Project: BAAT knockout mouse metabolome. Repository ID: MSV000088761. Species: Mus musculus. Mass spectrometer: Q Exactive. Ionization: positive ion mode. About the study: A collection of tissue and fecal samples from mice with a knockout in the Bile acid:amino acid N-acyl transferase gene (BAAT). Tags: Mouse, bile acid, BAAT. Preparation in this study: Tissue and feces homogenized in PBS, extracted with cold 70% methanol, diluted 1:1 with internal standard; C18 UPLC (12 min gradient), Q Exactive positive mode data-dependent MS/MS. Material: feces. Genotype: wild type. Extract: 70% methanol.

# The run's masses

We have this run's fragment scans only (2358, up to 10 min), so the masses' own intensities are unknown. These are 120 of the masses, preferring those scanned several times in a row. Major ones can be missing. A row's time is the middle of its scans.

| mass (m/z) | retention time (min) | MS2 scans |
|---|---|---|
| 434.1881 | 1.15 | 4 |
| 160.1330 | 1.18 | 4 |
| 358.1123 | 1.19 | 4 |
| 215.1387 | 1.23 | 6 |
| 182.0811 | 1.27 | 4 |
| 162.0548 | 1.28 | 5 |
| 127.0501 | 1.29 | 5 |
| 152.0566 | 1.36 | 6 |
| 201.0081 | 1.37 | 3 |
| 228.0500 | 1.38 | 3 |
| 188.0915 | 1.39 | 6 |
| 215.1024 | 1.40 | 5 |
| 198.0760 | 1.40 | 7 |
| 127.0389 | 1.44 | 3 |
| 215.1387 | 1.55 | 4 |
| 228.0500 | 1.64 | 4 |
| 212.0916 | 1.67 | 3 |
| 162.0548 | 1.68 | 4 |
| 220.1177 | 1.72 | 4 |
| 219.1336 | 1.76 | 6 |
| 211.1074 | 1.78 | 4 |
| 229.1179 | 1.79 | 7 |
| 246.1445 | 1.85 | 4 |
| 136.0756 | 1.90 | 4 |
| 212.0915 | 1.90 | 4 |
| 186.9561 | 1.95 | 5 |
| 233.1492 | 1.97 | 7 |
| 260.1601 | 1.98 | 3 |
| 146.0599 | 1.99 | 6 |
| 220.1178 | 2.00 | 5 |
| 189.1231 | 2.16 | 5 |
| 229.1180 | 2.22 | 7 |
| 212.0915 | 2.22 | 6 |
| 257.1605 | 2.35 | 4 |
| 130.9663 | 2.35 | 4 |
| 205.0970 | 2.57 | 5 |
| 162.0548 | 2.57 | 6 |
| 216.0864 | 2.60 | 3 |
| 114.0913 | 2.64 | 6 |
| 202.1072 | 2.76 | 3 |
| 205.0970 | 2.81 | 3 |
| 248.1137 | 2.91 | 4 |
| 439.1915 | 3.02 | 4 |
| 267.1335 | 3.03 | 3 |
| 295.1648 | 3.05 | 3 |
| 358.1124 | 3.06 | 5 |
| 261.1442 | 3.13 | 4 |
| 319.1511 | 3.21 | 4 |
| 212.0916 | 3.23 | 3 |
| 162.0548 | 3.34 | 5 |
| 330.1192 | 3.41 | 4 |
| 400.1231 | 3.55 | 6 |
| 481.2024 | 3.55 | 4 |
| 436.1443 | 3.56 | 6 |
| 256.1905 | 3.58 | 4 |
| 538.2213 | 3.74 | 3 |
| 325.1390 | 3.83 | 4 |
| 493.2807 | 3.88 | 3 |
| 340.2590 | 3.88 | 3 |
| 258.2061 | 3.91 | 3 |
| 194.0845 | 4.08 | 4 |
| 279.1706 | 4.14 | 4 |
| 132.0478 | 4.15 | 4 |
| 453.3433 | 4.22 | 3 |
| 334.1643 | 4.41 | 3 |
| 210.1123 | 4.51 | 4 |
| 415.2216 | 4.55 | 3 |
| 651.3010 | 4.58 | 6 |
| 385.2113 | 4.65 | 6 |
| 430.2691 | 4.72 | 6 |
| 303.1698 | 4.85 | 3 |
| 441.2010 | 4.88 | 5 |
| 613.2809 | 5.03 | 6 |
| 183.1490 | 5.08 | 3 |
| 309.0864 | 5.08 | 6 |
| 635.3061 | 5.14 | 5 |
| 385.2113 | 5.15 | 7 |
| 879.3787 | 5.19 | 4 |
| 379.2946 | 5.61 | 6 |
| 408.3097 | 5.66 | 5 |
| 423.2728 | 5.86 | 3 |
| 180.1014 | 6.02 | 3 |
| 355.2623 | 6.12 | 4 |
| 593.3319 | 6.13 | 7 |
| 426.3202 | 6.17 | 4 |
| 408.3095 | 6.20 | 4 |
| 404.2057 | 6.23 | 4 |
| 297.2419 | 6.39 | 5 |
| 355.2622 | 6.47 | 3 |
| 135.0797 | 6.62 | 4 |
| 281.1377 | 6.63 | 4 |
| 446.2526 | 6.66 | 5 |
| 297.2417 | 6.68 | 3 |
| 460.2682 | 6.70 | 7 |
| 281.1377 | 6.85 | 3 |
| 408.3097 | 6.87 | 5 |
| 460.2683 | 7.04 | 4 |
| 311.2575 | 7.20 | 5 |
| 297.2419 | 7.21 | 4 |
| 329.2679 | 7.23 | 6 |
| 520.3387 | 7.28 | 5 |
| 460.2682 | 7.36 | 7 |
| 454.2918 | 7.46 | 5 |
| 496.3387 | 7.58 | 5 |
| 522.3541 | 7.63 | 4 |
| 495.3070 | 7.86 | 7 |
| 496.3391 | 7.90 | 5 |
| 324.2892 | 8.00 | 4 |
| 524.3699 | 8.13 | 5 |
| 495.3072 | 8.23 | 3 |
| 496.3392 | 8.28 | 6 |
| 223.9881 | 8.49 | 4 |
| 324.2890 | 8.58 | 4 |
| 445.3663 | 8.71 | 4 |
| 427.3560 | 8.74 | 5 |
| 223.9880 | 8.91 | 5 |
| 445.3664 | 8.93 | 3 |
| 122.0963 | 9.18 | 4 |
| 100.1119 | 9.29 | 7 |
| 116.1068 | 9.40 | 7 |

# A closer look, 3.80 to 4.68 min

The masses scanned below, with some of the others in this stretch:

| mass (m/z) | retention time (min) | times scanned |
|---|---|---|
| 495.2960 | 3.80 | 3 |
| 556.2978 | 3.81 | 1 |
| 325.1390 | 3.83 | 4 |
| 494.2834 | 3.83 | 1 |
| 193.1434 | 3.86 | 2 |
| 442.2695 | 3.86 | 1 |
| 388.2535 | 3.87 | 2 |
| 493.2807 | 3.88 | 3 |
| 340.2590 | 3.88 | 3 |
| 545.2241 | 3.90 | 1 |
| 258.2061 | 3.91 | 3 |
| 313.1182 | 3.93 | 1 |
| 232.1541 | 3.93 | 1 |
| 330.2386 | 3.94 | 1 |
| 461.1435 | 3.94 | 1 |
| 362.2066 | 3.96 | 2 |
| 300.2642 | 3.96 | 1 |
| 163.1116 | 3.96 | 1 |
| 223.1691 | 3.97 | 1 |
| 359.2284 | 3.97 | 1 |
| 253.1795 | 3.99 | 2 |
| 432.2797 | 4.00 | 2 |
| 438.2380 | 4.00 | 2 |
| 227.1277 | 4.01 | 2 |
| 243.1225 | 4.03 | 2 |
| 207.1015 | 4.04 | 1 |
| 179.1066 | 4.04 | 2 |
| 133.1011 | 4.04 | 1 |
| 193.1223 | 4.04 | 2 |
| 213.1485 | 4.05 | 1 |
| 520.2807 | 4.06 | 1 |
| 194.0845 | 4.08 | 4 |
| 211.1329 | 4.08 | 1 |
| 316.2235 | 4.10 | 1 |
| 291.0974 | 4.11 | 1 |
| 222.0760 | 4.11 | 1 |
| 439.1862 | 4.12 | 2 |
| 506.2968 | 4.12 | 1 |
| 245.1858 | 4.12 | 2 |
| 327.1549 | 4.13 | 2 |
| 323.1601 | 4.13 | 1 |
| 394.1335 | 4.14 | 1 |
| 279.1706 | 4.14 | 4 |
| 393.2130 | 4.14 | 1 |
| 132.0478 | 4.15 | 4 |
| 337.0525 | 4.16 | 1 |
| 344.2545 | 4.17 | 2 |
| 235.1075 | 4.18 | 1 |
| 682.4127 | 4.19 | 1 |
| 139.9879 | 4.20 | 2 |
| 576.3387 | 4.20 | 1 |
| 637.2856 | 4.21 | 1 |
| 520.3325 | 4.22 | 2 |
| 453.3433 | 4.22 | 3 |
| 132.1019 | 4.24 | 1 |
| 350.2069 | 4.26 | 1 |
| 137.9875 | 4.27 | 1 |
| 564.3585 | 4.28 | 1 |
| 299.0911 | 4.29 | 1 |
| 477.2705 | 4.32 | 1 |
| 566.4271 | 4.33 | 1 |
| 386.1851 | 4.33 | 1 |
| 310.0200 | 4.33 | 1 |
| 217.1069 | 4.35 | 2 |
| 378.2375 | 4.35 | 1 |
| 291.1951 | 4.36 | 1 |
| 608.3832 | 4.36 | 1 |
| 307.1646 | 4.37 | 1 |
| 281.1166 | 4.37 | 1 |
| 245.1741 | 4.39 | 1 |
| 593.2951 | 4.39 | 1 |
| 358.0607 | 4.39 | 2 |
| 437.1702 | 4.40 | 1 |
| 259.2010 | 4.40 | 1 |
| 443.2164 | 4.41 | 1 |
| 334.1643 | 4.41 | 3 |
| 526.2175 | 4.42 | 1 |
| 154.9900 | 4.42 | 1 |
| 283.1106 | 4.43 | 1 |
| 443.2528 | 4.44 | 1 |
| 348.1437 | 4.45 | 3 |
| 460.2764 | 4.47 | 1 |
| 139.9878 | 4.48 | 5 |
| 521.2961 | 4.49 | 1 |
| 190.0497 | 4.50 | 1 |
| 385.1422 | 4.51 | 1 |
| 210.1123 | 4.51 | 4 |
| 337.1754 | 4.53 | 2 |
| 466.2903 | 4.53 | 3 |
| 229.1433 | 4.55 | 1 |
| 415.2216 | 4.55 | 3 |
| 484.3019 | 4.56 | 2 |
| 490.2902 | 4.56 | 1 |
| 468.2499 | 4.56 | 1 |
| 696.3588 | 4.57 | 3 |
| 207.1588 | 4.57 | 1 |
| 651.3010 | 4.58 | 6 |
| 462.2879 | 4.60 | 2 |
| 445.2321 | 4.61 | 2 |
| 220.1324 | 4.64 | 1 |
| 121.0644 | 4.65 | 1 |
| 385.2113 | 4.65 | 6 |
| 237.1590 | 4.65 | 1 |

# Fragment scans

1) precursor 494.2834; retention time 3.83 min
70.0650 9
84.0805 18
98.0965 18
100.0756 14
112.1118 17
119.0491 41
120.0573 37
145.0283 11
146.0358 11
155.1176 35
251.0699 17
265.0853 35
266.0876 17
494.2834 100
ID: Tentative composition C28H37N4O4+. The selected precursor is its M+1 isotope peak.

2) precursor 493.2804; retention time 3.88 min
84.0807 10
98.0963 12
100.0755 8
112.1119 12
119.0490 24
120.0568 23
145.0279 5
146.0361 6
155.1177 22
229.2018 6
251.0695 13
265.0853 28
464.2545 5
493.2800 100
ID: C28H37N4O4+; most likely C28H36N4O4 as [M+H]+. No structure assigned.
Peak formulas, by exact mass: m/z 493.2800 C28H37N4O4+ precursor | m/z 464.2545 C27H34N3O4+ (CH3N lost) | m/z 265.0853 C17H13O3+ | m/z 251.0695 C16H11O3+ | m/z 229.2018 C11H25N4O+ | m/z 155.1177 C8H15N2O+ | m/z 146.0361 C9H6O2+• | m/z 145.0279 C9H5O2+ | m/z 120.0568 C8H8O+• | m/z 119.0490 C8H7O+ | m/z 112.1119 C7H14N+ | m/z 100.0755 C5H10NO+ | m/z 98.0963 C6H12N+ | m/z 84.0807 C5H10N+
Candidates for C28H36N4O4 [M+H]+, with the chance of each: O=C1C2c3cc(ccc3OC2c2ccc(O)cc2)C2CC(O)=NCCCN1CCCCNCCCN2, p=0.24 | O=C1CC2NCCCNCCCCN(CCCN1)C(=O)C=Cc1ccc(O)c(c1)Oc1ccc2cc1, p=0.20 | O=C1CC2NCCCNCCCCN(CCCN1)C(=O)C1c3c(cccc32)OC1c1ccc(O)cc1, p=0.06 | O=C1CC2NCCCCNCCCN(CCCN1)C(=O)C1c3cc2ccc3OC1c1ccc(O)cc1, p=0.03 | something else, p=0.47

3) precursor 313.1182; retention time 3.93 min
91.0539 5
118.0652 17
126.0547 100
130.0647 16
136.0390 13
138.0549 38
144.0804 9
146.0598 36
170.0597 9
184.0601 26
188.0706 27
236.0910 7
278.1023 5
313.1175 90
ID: [M+H]+ of C17H16N2O4; best candidate, uncertain: Calipyridone C, Cc1cc(O)cc(=O)n1C(Cc1c[nH]c2ccccc12)C(=O)O.
Peak formulas, by exact mass: m/z 313.1175 C17H17N2O4+ precursor | m/z 236.0910 C12H14NO4+ (C5H3N lost) | m/z 188.0706 C11H10NO2+ | m/z 184.0601 C8H10NO4+ | m/z 170.0597 C11H8NO+ | m/z 146.0598 C9H8NO+ | m/z 144.0804 C10H10N+ | m/z 138.0549 C7H8NO2+ | m/z 136.0390 C7H6NO2+ | m/z 130.0647 C9H8N+ | m/z 126.0547 C6H8NO2+ | m/z 118.0652 C8H8N+ | m/z 91.0539 C7H7+
Candidates for C17H16N2O4 [M+H]+, with the chance of each: Calipyridone C, Cc1cc(O)cc(=O)n1C(Cc1c[nH]c2ccccc12)C(=O)O, p=0.53 | something else, p=0.47

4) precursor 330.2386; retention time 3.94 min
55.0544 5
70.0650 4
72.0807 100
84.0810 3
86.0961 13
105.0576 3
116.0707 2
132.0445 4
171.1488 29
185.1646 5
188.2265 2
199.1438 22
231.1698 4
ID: C16H32N3O4+; most likely C16H31N3O4 as [M+H]+. No structure assigned.
Peak formulas, by exact mass: m/z 231.1698 C11H23N2O3+ (C5H9NO lost) | m/z 199.1438 C10H19N2O2+ | m/z 185.1646 C10H21N2O+ | m/z 171.1488 C9H19N2O+ | m/z 132.0445 C8H6NO+ | m/z 86.0961 C5H12N+ | m/z 72.0807 C4H10N+ | m/z 55.0544 C4H7+
Candidates for C16H31N3O4 [M+H]+, with the chance of each: Val-Val-Leu, CC(C)CC(NC(=O)C(NC(=O)C(N)C(C)C)C(C)C)C(=O)O, p=0.29 | Val-Val-Ile, CCC(C)C(NC(=O)C(NC(=O)C(N)C(C)C)C(C)C)C(=O)O, p=0.18 | something else, p=0.53

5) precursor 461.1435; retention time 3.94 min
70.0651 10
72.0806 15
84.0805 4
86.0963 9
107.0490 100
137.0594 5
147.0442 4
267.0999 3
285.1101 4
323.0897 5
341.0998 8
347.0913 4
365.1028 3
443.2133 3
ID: Tentative composition C23H25O10+.
Peak formulas, by exact mass: m/z 347.0913 C21H15O5+ | m/z 323.0897 C19H15O5+ | m/z 137.0594 C8H9O2+ | m/z 107.0490 C7H7O+

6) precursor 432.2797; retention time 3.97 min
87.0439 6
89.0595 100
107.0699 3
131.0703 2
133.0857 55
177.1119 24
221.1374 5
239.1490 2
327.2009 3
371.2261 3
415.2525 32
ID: Likely Nonaethylene glycol, OCCOCCOCCOCCOCCOCCOCCOCCOCCO (C18H38O10, [M+NH4]+).
Peak formulas, by exact mass: m/z 415.2525 C18H39O10+ (NH3 lost) | m/z 221.1374 C10H21O5+ | m/z 177.1119 C8H17O4+ | m/z 133.0857 C6H13O3+ | m/z 89.0595 C4H9O2+ | m/z 87.0439 C4H7O2+
Candidates for C18H38O10 [M+NH4]+, with the chance of each: Nonaethylene glycol, OCCOCCOCCOCCOCCOCCOCCOCCOCCO, p=0.88 | something else, p=0.12

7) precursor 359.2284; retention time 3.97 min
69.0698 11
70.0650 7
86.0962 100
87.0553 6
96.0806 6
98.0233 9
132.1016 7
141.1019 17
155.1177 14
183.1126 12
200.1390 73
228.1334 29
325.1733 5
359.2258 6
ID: Tentatively Asn-Leu-Ile, CCC(C)C(NC(=O)C(CC(C)C)NC(=O)C(N)CC(N)=O)C(=O)O or a related isomer (C16H30N4O5, [M+H]+). Likely class: Polypeptides.
Peak formulas, by exact mass: m/z 359.2258 C16H31N4O5+ precursor | m/z 228.1334 C10H18N3O3+ | m/z 200.1390 C9H18N3O2+ | m/z 183.1126 C9H15N2O2+ | m/z 155.1177 C8H15N2O+ | m/z 141.1019 C7H13N2O+ | m/z 132.1016 C6H14NO2+ | m/z 98.0233 C4H4NO2+ | m/z 96.0806 C6H10N+ | m/z 87.0553 C3H7N2O+ | m/z 86.0962 C5H12N+ | m/z 70.0650 C4H8N+ | m/z 69.0698 C5H9+

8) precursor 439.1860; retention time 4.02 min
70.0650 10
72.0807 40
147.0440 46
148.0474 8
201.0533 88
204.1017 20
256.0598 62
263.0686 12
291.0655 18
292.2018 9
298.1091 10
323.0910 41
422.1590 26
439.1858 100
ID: C24H27N2O6+; most likely C24H26N2O6 as [M+H]+. No structure assigned. This scan alone may not settle the call.
Peak formulas, by exact mass: m/z 439.1858 C24H27N2O6+ precursor | m/z 422.1590 C24H24NO6+ (NH3 lost) | m/z 323.0910 C19H15O5+ | m/z 291.0655 C18H11O4+ | m/z 256.0598 C14H10NO4+ | m/z 204.1017 C12H14NO2+ | m/z 147.0440 C9H7O2+ | m/z 72.0807 C4H10N+ | m/z 70.0650 C4H8N+

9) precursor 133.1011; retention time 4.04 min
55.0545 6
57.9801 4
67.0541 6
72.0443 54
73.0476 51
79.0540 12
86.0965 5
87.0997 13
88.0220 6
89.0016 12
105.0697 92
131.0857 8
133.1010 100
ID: Ion formula C10H13+; adduct and structure open.

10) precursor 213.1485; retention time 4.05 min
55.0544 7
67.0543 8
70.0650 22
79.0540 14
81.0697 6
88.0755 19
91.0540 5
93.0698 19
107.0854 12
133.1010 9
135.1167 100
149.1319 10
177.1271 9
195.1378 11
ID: Mass differences fit H2O to 195.1378, CH2O2 + H2O to 149.1319. Fragments with one fitting formula: 149.1319 C11H17+, 135.1167 C10H15+, 107.0854 C8H11+, 93.0698 C7H9+, 81.0697 C6H9+, 79.0540 C6H7+, 67.0543 C5H7+, 55.0544 C4H7+. Formula: undetermined. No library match.

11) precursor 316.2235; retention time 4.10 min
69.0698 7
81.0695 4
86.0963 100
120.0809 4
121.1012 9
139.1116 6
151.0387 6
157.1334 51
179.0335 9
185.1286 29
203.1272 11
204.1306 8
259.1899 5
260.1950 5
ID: C15H30N3O4+; most likely C15H29N3O4 as [M+H]+. No structure assigned.
Peak formulas, by exact mass: m/z 259.1899 C14H27O4+ (CH3N3 lost) | m/z 203.1272 C10H19O4+ | m/z 185.1286 C9H17N2O2+ | m/z 157.1334 C8H17N2O+ | m/z 151.0387 C8H7O3+ | m/z 139.1116 C9H15O+ | m/z 121.1012 C9H13+ | m/z 120.0809 C8H10N+ | m/z 86.0963 C5H12N+ | m/z 81.0695 C6H9+ | m/z 69.0698 C5H9+

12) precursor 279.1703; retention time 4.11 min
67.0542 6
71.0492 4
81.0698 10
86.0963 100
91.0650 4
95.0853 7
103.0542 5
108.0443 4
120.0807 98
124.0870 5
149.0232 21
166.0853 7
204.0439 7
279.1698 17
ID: C15H23N2O3+; most likely C15H22N2O3 as [M+H]+. No structure assigned.
Peak formulas, by exact mass: m/z 279.1698 C15H23N2O3+ precursor | m/z 166.0853 C9H12NO2+ | m/z 149.0232 C8H5O3+ | m/z 120.0807 C8H10N+ | m/z 108.0443 C6H6NO+ | m/z 103.0542 C8H7+ | m/z 95.0853 C7H11+ | m/z 86.0963 C5H12N+ | m/z 81.0698 C6H9+ | m/z 71.0492 C4H7O+ | m/z 67.0542 C5H7+
Candidates for C15H22N2O3 [M+H]+, with the chance of each: H-Leu-Phe-OH, CC(C)CC(N)C(=O)NC(Cc1ccccc1)C(=O)O, p=0.12 | H-Phe-Leu-OH, CC(C)CC(NC(=O)C(N)Cc1ccccc1)C(=O)O, p=0.06 | H-Ile-Phe, CCC(C)C(N)C(=O)NC(Cc1ccccc1)C(=O)O, p=0.05 | Phenylalanylisoleucine, CCC(C)C(NC(=O)C(N)Cc1ccccc1)C(=O)O, p=0.03 | something else, p=0.74

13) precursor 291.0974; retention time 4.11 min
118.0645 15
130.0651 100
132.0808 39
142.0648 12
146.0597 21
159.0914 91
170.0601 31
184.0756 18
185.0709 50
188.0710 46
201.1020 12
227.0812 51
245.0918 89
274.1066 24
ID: [M+H]+ of C14H14N2O5; best candidate, uncertain: Malonyltryptophan, O=C(O)CC(=O)NC(Cc1c[nH]c2ccccc12)C(=O)O. Likely class: Carboxylic acids and derivatives.
Peak formulas, by exact mass: m/z 245.0918 C13H13N2O3+ (CH2O2 lost) | m/z 227.0812 C13H11N2O2+ (CH2O2 + H2O lost) | m/z 201.1020 C12H13N2O+ (C2H2O4 lost) | m/z 188.0710 C11H10NO2+ | m/z 185.0709 C11H9N2O+ | m/z 184.0756 C12H10NO+ | m/z 170.0601 C11H8NO+ | m/z 159.0914 C10H11N2+ | m/z 146.0597 C9H8NO+ | m/z 142.0648 C10H8N+ | m/z 132.0808 C9H10N+ | m/z 130.0651 C9H8N+ | m/z 118.0645 C8H8N+
Candidates for C14H14N2O5 [M+H]+, with the chance of each: Malonyltryptophan, O=C(O)CC(=O)NC(Cc1c[nH]c2ccccc12)C(=O)O, p=0.67 | something else, p=0.33

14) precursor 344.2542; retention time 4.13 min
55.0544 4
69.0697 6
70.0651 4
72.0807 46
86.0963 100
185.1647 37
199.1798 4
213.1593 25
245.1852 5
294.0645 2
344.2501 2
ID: C17H34N3O4+; most likely C17H33N3O4 as [M+H]+. No structure assigned.
Peak formulas, by exact mass: m/z 344.2501 C17H34N3O4+ precursor | m/z 245.1852 C12H25N2O3+ (C5H9NO lost) | m/z 213.1593 C11H21N2O2+ | m/z 185.1647 C10H21N2O+ | m/z 86.0963 C5H12N+ | m/z 72.0807 C4H10N+ | m/z 69.0697 C5H9+ | m/z 55.0544 C4H7+
Candidates for C17H33N3O4 [M+H]+, with the chance of each: Val-Ile-Ile, CCC(C)C(NC(=O)C(NC(=O)C(N)C(C)C)C(C)CC)C(=O)O, p=0.06 | Val-Ile-Leu, CCC(C)C(NC(=O)C(N)C(C)C)C(=O)NC(CC(C)C)C(=O)O, p=0.04 | Val-Leu-Ile, CCC(C)C(NC(=O)C(CC(C)C)NC(=O)C(N)C(C)C)C(=O)O, p=0.03 | something else, p=0.87

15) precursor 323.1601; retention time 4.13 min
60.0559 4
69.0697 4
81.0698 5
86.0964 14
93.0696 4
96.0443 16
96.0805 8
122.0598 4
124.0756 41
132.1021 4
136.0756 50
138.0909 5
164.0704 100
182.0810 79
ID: Fragments with one fitting formula: 136.0756 C8H10NO+, 124.0756 C7H10NO+, 96.0805 C6H10N+, 96.0443 C5H6NO+, 86.0964 C5H12N+. Commonly read as 136.0756 (tyrosine immonium), though other structures fit. Formula candidates: C16H23N2O5+, score 0.21. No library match.

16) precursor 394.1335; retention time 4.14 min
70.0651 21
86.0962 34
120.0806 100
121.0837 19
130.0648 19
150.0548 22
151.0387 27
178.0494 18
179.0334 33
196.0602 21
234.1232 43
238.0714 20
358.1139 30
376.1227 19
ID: Tentative composition C15H24NO11+. This scan alone may not settle the call.
Peak formulas, by exact mass: m/z 376.1227 C15H22NO10+ (H2O lost) | m/z 358.1139 C15H20NO9+ (2 H2O lost) | m/z 196.0602 C9H10NO4+ | m/z 179.0334 C9H7O4+ | m/z 178.0494 C9H8NO3+ | m/z 151.0387 C8H7O3+ | m/z 150.0548 C8H8NO2+ | m/z 130.0648 C9H8N+ | m/z 120.0806 C8H10N+ | m/z 86.0962 C5H12N+ | m/z 70.0651 C4H8N+

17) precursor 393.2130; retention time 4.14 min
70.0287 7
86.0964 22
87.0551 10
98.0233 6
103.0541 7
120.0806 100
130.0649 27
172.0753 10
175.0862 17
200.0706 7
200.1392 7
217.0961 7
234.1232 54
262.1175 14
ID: Tentatively Asn-Phe-Leu, CC(C)CC(NC(=O)C(Cc1ccccc1)NC(=O)C(N)CC(N)=O)C(=O)O or a related isomer (C19H28N4O5, [M+H]+). Likely class: Polypeptides.
Peak formulas, by exact mass: m/z 262.1175 C13H16N3O3+ | m/z 234.1232 C12H16N3O2+ | m/z 217.0961 C12H13N2O2+ | m/z 200.1392 C9H18N3O2+ | m/z 200.0706 C12H10NO2+ | m/z 175.0862 C10H11N2O+ | m/z 172.0753 C11H10NO+ | m/z 130.0649 C9H8N+ | m/z 120.0806 C8H10N+ | m/z 103.0541 C8H7+ | m/z 98.0233 C4H4NO2+ | m/z 87.0551 C3H7N2O+ | m/z 86.0964 C5H12N+ | m/z 70.0287 C3H4NO+
Candidates for C19H28N4O5 [M+H]+, with the chance of each: Asn-Phe-Leu, CC(C)CC(NC(=O)C(Cc1ccccc1)NC(=O)C(N)CC(N)=O)C(=O)O, p=0.32 | Asn-Phe-Ile, CCC(C)C(NC(=O)C(Cc1ccccc1)NC(=O)C(N)CC(N)=O)C(=O)O, p=0.09 | something else, p=0.59

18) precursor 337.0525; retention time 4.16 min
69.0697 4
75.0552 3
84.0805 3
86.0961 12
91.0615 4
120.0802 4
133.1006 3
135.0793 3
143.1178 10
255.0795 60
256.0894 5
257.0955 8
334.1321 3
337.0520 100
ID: Mass differences fit SO3 to 257.0955. Fragments with one fitting formula: 133.1006 C10H13+, 120.0802 C8H10N+, 86.0961 C5H12N+, 84.0805 C5H10N+, 75.0552 C2H7N2O+, 69.0697 C5H9+. Commonly read as 86.0961 (leucine or isoleucine immonium), though other structures fit. Formula: undetermined. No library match.

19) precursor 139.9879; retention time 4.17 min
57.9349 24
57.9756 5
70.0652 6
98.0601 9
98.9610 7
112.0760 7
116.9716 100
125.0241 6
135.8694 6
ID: Reads as inorganic or metal-containing ion. This scan alone may not settle the call.

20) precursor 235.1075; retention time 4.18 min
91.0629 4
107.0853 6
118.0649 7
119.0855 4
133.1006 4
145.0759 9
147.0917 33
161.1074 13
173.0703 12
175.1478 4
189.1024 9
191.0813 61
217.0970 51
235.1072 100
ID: [M+H]+ of C12H14N2O3; best candidate, uncertain: 4-(2-hydroxyethyl)-6,7-dimethyl-1H-quinoxaline-2,3-dione, Cc1cc2[nH]c(=O)c(=O)n(CCO)c2cc1C.
Peak formulas, by exact mass: m/z 235.1072 C12H15N2O3+ precursor | m/z 217.0970 C12H13N2O2+ (H2O lost) | m/z 191.0813 C10H11N2O2+ (C2H4O lost) | m/z 189.1024 C11H13N2O+ (CH2O2 lost) | m/z 173.0703 C10H9N2O+ (C2H6O2 lost) | m/z 161.1074 C10H13N2+ (C2H2O3 lost) | m/z 147.0917 C9H11N2+ (C3H4O3 lost) | m/z 145.0759 C9H9N2+ (C3H6O3 lost) | m/z 133.1006 C10H13+ | m/z 119.0855 C9H11+ | m/z 118.0649 C8H8N+ | m/z 107.0853 C8H11+
Candidates for C12H14N2O3 [M+H]+, with the chance of each: 4-(2-hydroxyethyl)-6,7-dimethyl-1H-quinoxaline-2,3-dione, Cc1cc2[nH]c(=O)c(=O)n(CCO)c2cc1C, p=0.58 | something else, p=0.42

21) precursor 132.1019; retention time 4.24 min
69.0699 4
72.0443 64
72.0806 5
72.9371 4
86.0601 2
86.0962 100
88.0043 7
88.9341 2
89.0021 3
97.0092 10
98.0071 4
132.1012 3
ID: Tentatively Leucine, CC(C)CC(N)C(=O)O or a related isomer (C6H13NO2, [M+H]+).
Peak formulas, by exact mass: m/z 132.1012 C6H14NO2+ precursor | m/z 86.0962 C5H12N+ (CH2O2 lost) | m/z 72.0806 C4H10N+ (C2H4O2 lost) | m/z 72.0443 C3H6NO+ (C3H8O lost)

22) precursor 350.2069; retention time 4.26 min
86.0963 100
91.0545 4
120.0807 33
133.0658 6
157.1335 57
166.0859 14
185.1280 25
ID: [M+H]+ of C18H27N3O4; probably Ile-Ala-Phe, CCC(C)C(N)C(=O)NC(C)C(=O)NC(Cc1ccccc1)C(=O)O or a near isomer.
Peak formulas, by exact mass: m/z 185.1280 C9H17N2O2+ | m/z 166.0859 C9H12NO2+ | m/z 157.1335 C8H17N2O+ | m/z 120.0807 C8H10N+ | m/z 91.0545 C7H7+ | m/z 86.0963 C5H12N+

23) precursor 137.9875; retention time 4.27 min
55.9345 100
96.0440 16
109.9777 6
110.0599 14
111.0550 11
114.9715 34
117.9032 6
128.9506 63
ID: Reads as inorganic or metal-containing ion.

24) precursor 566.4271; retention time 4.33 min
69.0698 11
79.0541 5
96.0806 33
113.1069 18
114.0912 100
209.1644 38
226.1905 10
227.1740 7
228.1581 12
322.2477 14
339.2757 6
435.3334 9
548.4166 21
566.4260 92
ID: Tentative composition C30H56N5O5+.
Peak formulas, by exact mass: m/z 566.4260 C30H56N5O5+ precursor | m/z 548.4166 C30H54N5O4+ (H2O lost) | m/z 339.2757 C18H35N4O2+ | m/z 322.2477 C18H32N3O2+ | m/z 226.1905 C12H24N3O+ | m/z 209.1644 C12H21N2O+ | m/z 114.0912 C6H12NO+ | m/z 113.1069 C6H13N2+ | m/z 96.0806 C6H10N+ | m/z 79.0541 C6H7+ | m/z 69.0698 C5H9+
Candidates for C30H55N5O5 [M+H]+, with the chance of each: O=C1CCCCCNC(=O)CCCCCNC(=O)CCCCCNC(=O)CCCCCNC(=O)CCCCCN1, p=0.48 | something else, p=0.52

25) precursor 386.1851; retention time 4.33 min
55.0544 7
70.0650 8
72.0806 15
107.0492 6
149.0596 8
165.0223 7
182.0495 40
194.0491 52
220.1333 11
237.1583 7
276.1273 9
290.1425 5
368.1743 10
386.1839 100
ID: Mass differences fit H2O to 368.1743. Fragments with one fitting formula: 107.0492 C7H7O+, 72.0806 C4H10N+, 70.0650 C4H8N+, 55.0544 C4H7+. Commonly read as 70.0650 (proline immonium), though other structures fit. Formula: undetermined. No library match.

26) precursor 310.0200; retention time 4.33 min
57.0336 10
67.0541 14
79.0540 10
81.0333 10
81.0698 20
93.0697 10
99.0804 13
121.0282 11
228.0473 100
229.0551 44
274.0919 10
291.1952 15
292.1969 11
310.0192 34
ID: Fragments with one fitting formula: 99.0804 C6H11O+, 93.0697 C7H9+, 81.0698 C6H9+, 81.0333 C5H5O+, 79.0540 C6H7+, 67.0541 C5H7+, 57.0336 C3H5O+. Formula: undetermined. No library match.

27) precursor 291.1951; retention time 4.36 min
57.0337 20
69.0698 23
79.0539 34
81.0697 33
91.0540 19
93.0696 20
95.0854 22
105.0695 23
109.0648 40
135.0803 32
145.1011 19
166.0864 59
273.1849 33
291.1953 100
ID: Ion formula C18H27O3+; adduct and structure open.
Peak formulas, by exact mass: m/z 291.1953 C18H27O3+ precursor | m/z 273.1849 C18H25O2+ (H2O lost) | m/z 145.1011 C11H13+ | m/z 135.0803 C9H11O+ | m/z 109.0648 C7H9O+ | m/z 105.0695 C8H9+ | m/z 95.0854 C7H11+ | m/z 93.0696 C7H9+ | m/z 91.0540 C7H7+ | m/z 81.0697 C6H9+ | m/z 79.0539 C6H7+ | m/z 69.0698 C5H9+ | m/z 57.0337 C3H5O+

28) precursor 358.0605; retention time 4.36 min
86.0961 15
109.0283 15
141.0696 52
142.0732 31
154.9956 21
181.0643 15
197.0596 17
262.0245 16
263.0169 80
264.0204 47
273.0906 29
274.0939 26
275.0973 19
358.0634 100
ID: Reads as metal adduct ion.

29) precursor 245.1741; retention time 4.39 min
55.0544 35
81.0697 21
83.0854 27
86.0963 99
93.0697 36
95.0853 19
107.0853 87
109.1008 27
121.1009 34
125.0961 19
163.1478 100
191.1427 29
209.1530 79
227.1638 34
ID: Mass differences fit H2O to 227.1638, 2 H2O to 209.1530, 3 H2O to 191.1427. Fragments with one fitting formula: 125.0961 C8H13O+, 109.1008 C8H13+, 95.0853 C7H11+, 86.0963 C5H12N+, 83.0854 C6H11+, 81.0697 C6H9+, 55.0544 C4H7+. Commonly read as 86.0963 (leucine or isoleucine immonium), though other structures fit. Formula: undetermined. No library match.

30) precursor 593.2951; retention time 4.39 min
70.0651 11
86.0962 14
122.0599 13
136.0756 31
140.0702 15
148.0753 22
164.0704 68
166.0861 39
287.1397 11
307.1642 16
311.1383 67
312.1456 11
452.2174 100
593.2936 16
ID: C32H41N4O7+; most likely C32H40N4O7 as [M+H]+. No structure assigned. Likely class: Tetrapyrroles and derivatives.
Peak formulas, by exact mass: m/z 593.2936 C32H41N4O7+ precursor | m/z 452.2174 C25H30N3O5+ | m/z 312.1456 C18H20N2O3+• | m/z 311.1383 C18H19N2O3+ | m/z 307.1642 C16H23N2O4+ | m/z 287.1397 C16H19N2O3+ | m/z 166.0861 C9H12NO2+ | m/z 164.0704 C9H10NO2+ | m/z 148.0753 C9H10NO+ | m/z 140.0702 C7H10NO2+ | m/z 136.0756 C8H10NO+ | m/z 122.0599 C7H8NO+ | m/z 86.0962 C5H12N+ | m/z 70.0651 C4H8N+

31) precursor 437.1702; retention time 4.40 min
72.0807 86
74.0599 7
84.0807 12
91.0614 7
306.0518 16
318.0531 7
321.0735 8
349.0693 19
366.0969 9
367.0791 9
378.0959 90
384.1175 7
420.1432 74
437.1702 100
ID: C24H25N2O6+; most likely C24H24N2O6 as [M+H]+. No structure assigned.
Peak formulas, by exact mass: m/z 437.1702 C24H25N2O6+ precursor | m/z 420.1432 C24H22NO6+ (NH3 lost) | m/z 378.0959 C21H16NO6+ (C3H9N lost) | m/z 366.0969 C20H16NO6+ (C4H9N lost) | m/z 349.0693 C20H13O6+ (C4H12N2 lost) | m/z 306.0518 C18H10O5+• | m/z 84.0807 C5H10N+ | m/z 74.0599 C3H8NO+ | m/z 72.0807 C4H10N+

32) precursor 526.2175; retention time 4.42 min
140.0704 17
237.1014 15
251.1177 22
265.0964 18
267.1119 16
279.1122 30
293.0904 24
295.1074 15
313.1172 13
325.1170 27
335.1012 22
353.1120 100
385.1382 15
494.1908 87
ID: Mass differences fit CH4O to 494.1908. Fragments with one fitting formula: 140.0704 C7H10NO2+. Formula candidates: C27H32N3O8+, score 0.33. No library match.

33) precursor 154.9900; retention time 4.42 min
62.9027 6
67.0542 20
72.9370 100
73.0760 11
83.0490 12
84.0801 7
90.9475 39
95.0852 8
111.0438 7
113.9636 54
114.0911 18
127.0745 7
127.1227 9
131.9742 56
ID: Reads as inorganic or metal-containing ion.

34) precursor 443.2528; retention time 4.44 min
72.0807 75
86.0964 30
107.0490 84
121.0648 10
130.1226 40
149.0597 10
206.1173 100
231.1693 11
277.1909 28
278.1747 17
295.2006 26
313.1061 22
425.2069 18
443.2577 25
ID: Formula candidates: C25H35N2O5+, score 0.60. If C25H35N2O5+: fragment formulas: 313.1061 C18H17O5+, 295.2006 C16H27N2O3+, 278.1747 C16H24NO3+, 277.1909 C16H25N2O2+, 231.1693 C11H23N2O3+, 206.1173 C12H16NO2+, 149.0597 C9H9O2+, 130.1226 C7H16NO+, 121.0648 C8H9O+, 107.0490 C7H7O+, 86.0964 C5H12N+, 72.0807 C4H10N+. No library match.

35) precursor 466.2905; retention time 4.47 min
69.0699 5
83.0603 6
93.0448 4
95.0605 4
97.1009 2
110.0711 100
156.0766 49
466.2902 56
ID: Tentative composition C24H40N3O6+.
Peak formulas, by exact mass: m/z 466.2902 C24H40N3O6+ precursor | m/z 156.0766 C6H10N3O2+ | m/z 110.0711 C5H8N3+ | m/z 95.0605 C5H7N2+ | m/z 93.0448 C5H5N2+ | m/z 83.0603 C4H7N2+ | m/z 69.0699 C5H9+

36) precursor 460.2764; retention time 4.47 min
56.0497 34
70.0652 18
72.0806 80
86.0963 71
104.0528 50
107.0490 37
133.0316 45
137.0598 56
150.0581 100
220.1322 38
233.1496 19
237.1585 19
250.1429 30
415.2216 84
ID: Tentative composition C23H39N3NaO5+. This ion alone may not settle the call.
Peak formulas, by exact mass: m/z 250.1429 C14H20NO3+ | m/z 237.1585 C13H21N2O2+ | m/z 233.1496 C10H21N2O4+ | m/z 220.1322 C13H18NO2+ | m/z 137.0598 C8H9O2+ | m/z 107.0490 C7H7O+ | m/z 86.0963 C5H12N+ | m/z 72.0806 C4H10N+ | m/z 70.0652 C4H8N+ | m/z 56.0497 C3H6N+

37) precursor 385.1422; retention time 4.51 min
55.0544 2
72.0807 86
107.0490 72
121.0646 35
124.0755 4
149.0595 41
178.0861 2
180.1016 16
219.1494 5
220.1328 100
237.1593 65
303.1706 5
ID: Formula candidates: C17H25N2O6S+, score 0.74. Top candidate: [M+H]+ of C17H24N2O6S. If C17H25N2O6S+: fragments: 303.1706 C17H23N2O3+, 237.1593 C13H21N2O2+, 220.1328 C13H18NO2+, 219.1494 C13H19N2O+, 180.1016 C10H14NO2+, 149.0595 C9H9O2+, 124.0755 C7H10NO+, 121.0646 C8H9O+, 107.0490 C7H7O+, 72.0807 C4H10N+. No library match.

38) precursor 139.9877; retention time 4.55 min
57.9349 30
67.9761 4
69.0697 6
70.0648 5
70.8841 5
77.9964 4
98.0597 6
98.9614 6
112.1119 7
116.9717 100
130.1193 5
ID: Reads as inorganic or metal-containing ion.

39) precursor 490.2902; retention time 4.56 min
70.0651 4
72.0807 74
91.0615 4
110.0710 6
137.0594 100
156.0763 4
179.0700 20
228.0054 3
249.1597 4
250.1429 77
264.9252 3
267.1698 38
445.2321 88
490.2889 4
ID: Mass differences fit C2H7N to 445.2321. Formula candidates: C26H40N3O6+, score 0.57. Top candidate: [M+H]+ of C26H39N3O6. If C26H40N3O6+: fragments: 445.2321 C24H33N2O6+, 267.1698 C14H23N2O3+, 250.1429 C14H20NO3+, 249.1597 C14H21N2O2+, 179.0700 C10H11O3+, 137.0594 C8H9O2+, 110.0710 C5H8N3+, 72.0807 C4H10N+. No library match.

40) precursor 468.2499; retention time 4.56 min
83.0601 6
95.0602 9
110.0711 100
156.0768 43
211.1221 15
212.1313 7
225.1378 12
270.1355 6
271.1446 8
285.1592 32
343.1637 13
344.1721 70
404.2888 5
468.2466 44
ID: Fragments with one fitting formula: 156.0768 C6H10N3O2+, 110.0711 C5H8N3+, 95.0602 C5H7N2+, 83.0601 C4H7N2+. Commonly read as 110.0711 (histidine immonium), though other structures fit. Formula: undetermined. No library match.

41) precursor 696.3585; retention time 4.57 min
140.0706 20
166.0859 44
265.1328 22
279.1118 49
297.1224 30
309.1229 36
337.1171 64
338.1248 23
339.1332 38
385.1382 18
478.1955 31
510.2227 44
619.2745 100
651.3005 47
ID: Tentative composition C34H51N5NaO9+. This ion alone may not settle the call.
Peak formulas, by exact mass: m/z 651.3005 C32H44N4NaO9+ (C2H7N lost) | m/z 510.2227 C27H32N3O7+ | m/z 385.1382 C20H21N2O6+ | m/z 339.1332 C19H19N2O4+ | m/z 337.1171 C19H17N2O4+ | m/z 309.1229 C18H17N2O3+ | m/z 297.1224 C17H17N2O3+ | m/z 279.1118 C17H15N2O2+ | m/z 265.1328 C17H17N2O+ | m/z 166.0859 C9H12NO2+ | m/z 140.0706 C7H10NO2+

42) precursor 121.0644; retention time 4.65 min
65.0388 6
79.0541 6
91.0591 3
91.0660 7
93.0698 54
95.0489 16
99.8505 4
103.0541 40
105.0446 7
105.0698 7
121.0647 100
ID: Ion formula C8H9O+; adduct and structure open. May be an in-source fragment.
Peak formulas, by exact mass: m/z 121.0647 C8H9O+ precursor | m/z 103.0541 C8H7+ (H2O lost) | m/z 95.0489 C6H7O+ (C2H2 lost) | m/z 93.0698 C7H9+ (CO lost) | m/z 79.0541 C6H7+ (C2H2O lost) | m/z 65.0388 C5H5+ (C3H4O lost)

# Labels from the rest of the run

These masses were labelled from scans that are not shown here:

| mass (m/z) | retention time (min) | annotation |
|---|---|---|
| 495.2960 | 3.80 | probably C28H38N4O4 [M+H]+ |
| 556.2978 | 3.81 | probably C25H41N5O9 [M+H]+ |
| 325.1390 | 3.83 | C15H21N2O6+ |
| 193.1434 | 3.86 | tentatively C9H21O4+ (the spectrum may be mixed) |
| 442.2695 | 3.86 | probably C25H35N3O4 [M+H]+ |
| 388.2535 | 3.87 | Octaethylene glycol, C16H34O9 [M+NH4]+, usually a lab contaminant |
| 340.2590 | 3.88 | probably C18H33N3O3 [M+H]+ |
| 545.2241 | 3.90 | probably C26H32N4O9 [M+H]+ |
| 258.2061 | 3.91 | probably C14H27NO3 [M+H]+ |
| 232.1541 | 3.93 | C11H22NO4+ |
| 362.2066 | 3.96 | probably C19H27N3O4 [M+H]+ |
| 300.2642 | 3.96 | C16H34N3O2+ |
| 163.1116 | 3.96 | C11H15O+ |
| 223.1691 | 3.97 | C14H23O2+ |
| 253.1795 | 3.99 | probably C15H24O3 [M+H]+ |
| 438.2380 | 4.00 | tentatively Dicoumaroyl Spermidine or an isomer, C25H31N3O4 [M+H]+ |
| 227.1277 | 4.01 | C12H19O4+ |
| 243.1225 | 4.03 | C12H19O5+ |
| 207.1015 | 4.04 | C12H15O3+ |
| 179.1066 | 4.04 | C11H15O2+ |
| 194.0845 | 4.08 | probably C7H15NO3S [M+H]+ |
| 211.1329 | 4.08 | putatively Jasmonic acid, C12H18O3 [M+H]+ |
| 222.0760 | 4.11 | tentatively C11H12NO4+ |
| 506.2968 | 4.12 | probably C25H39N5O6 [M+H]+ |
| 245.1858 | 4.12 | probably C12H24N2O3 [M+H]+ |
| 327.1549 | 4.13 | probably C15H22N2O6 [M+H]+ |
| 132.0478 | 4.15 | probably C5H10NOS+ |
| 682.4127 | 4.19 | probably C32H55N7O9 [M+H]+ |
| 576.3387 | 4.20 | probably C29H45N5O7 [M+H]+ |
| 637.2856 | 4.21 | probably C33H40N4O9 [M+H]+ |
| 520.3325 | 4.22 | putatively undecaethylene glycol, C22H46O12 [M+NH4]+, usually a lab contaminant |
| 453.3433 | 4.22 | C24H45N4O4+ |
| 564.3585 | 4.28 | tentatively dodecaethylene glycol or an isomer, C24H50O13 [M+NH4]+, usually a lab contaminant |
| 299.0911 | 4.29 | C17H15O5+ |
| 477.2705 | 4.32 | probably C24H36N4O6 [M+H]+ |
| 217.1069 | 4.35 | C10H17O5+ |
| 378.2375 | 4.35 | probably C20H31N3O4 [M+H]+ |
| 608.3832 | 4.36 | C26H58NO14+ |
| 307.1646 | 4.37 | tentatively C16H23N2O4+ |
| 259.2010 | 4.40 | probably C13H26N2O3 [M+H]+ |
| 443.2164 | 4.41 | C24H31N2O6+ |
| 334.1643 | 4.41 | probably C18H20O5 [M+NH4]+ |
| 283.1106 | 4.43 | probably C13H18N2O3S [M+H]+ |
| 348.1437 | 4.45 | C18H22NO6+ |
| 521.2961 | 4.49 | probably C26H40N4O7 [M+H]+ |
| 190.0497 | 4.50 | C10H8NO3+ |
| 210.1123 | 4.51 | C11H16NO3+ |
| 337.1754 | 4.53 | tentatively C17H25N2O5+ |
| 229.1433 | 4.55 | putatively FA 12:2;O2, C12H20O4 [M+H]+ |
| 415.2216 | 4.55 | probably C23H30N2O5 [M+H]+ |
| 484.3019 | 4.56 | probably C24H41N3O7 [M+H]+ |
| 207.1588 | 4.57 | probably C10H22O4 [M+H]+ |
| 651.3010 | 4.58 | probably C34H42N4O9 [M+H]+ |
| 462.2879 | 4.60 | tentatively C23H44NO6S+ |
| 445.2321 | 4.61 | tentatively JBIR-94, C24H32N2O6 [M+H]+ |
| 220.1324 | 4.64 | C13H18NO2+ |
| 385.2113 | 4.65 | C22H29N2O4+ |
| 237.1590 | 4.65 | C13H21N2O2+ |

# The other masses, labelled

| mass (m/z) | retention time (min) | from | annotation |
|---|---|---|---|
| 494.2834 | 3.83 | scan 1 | perhaps an isotope peak of C28H37N4O4+ |
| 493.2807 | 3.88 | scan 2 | probably C28H36N4O4 [M+H]+ |
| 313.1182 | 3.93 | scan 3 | tentatively Calipyridone C, C17H16N2O4 [M+H]+ |
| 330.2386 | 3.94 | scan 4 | probably C16H31N3O4 [M+H]+ |
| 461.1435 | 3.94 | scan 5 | tentatively C23H25O10+ |
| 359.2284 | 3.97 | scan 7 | tentatively Asn-Leu-Ile or an isomer, C16H30N4O5 [M+H]+ |
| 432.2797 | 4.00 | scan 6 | likely Nonaethylene glycol, C18H38O10 [M+NH4]+, usually a lab contaminant |
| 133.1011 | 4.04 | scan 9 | probably C10H13+ |
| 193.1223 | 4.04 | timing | probably [M+H-H2O]+ of the molecule that gives 211.1329 (putatively Jasmonic acid) |
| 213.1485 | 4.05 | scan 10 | unknown |
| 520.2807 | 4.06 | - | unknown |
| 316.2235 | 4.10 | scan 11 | probably C15H29N3O4 [M+H]+ |
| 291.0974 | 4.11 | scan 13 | tentatively Malonyltryptophan, C14H14N2O5 [M+H]+ |
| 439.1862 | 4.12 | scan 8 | probably C24H26N2O6 [M+H]+ |
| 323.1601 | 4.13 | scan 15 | unknown |
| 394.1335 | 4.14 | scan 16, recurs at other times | tentatively C15H24NO11+ (perhaps background, or a peak's tail) |
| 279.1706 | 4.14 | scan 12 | probably C15H22N2O3 [M+H]+ |
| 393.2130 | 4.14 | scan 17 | tentatively Asn-Phe-Leu or an isomer, C19H28N4O5 [M+H]+ |
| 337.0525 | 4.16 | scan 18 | unknown |
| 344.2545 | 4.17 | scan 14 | probably C17H33N3O4 [M+H]+ |
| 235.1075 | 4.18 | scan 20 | tentatively 4-(2-hydroxyethyl)-6,7-dimethyl-1H-quinoxaline-2,3-dione, C12H14N2O3 [M+H]+ |
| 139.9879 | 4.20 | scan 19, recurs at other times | probably an inorganic or metal-containing ion (perhaps background, or a peak's tail) |
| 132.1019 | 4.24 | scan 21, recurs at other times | tentatively Leucine or an isomer, C6H13NO2 [M+H]+ (perhaps background, or a peak's tail) |
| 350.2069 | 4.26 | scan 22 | likely Ile-Ala-Phe or an isomer, C18H27N3O4 [M+H]+ |
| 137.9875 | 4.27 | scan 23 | probably an inorganic or metal-containing ion |
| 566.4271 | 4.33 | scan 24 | tentatively C30H56N5O5+ |
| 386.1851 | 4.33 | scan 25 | unknown |
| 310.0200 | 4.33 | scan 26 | unknown |
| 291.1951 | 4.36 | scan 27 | C18H27O3+ |
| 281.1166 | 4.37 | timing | probably [M+H-2H2O]+ of the molecule that gives 334.1643 (C18H20O5) |
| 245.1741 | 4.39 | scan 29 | unknown |
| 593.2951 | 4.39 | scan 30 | probably C32H40N4O7 [M+H]+ |
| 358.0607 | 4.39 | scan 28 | probably a metal adduct ion |
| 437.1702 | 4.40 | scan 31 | probably C24H24N2O6 [M+H]+ |
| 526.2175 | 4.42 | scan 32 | unknown |
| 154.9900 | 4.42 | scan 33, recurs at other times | probably an inorganic or metal-containing ion (perhaps background, or a peak's tail) |
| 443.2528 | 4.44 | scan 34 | unknown |
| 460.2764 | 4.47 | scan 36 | tentatively C23H39N3NaO5+ |
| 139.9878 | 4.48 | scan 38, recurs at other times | probably an inorganic or metal-containing ion (perhaps background, or a peak's tail) |
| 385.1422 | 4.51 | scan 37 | unknown |
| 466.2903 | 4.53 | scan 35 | tentatively C24H40N3O6+ |
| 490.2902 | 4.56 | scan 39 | unknown |
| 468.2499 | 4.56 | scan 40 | unknown |
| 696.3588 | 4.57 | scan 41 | tentatively C34H51N5NaO9+ |
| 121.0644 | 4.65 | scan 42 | C8H9O+ |

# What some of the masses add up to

- At 4.08 min, 2 masses probably come from one molecule, putatively Jasmonic acid (C12H18O3): 211.1329 [M+H]+ and 193.1223 [M+H-H2O]+.
- At 4.41 min, 2 masses probably come from one molecule, C18H20O5: 334.1643 [M+NH4]+ and 281.1166 [M+H-2H2O]+.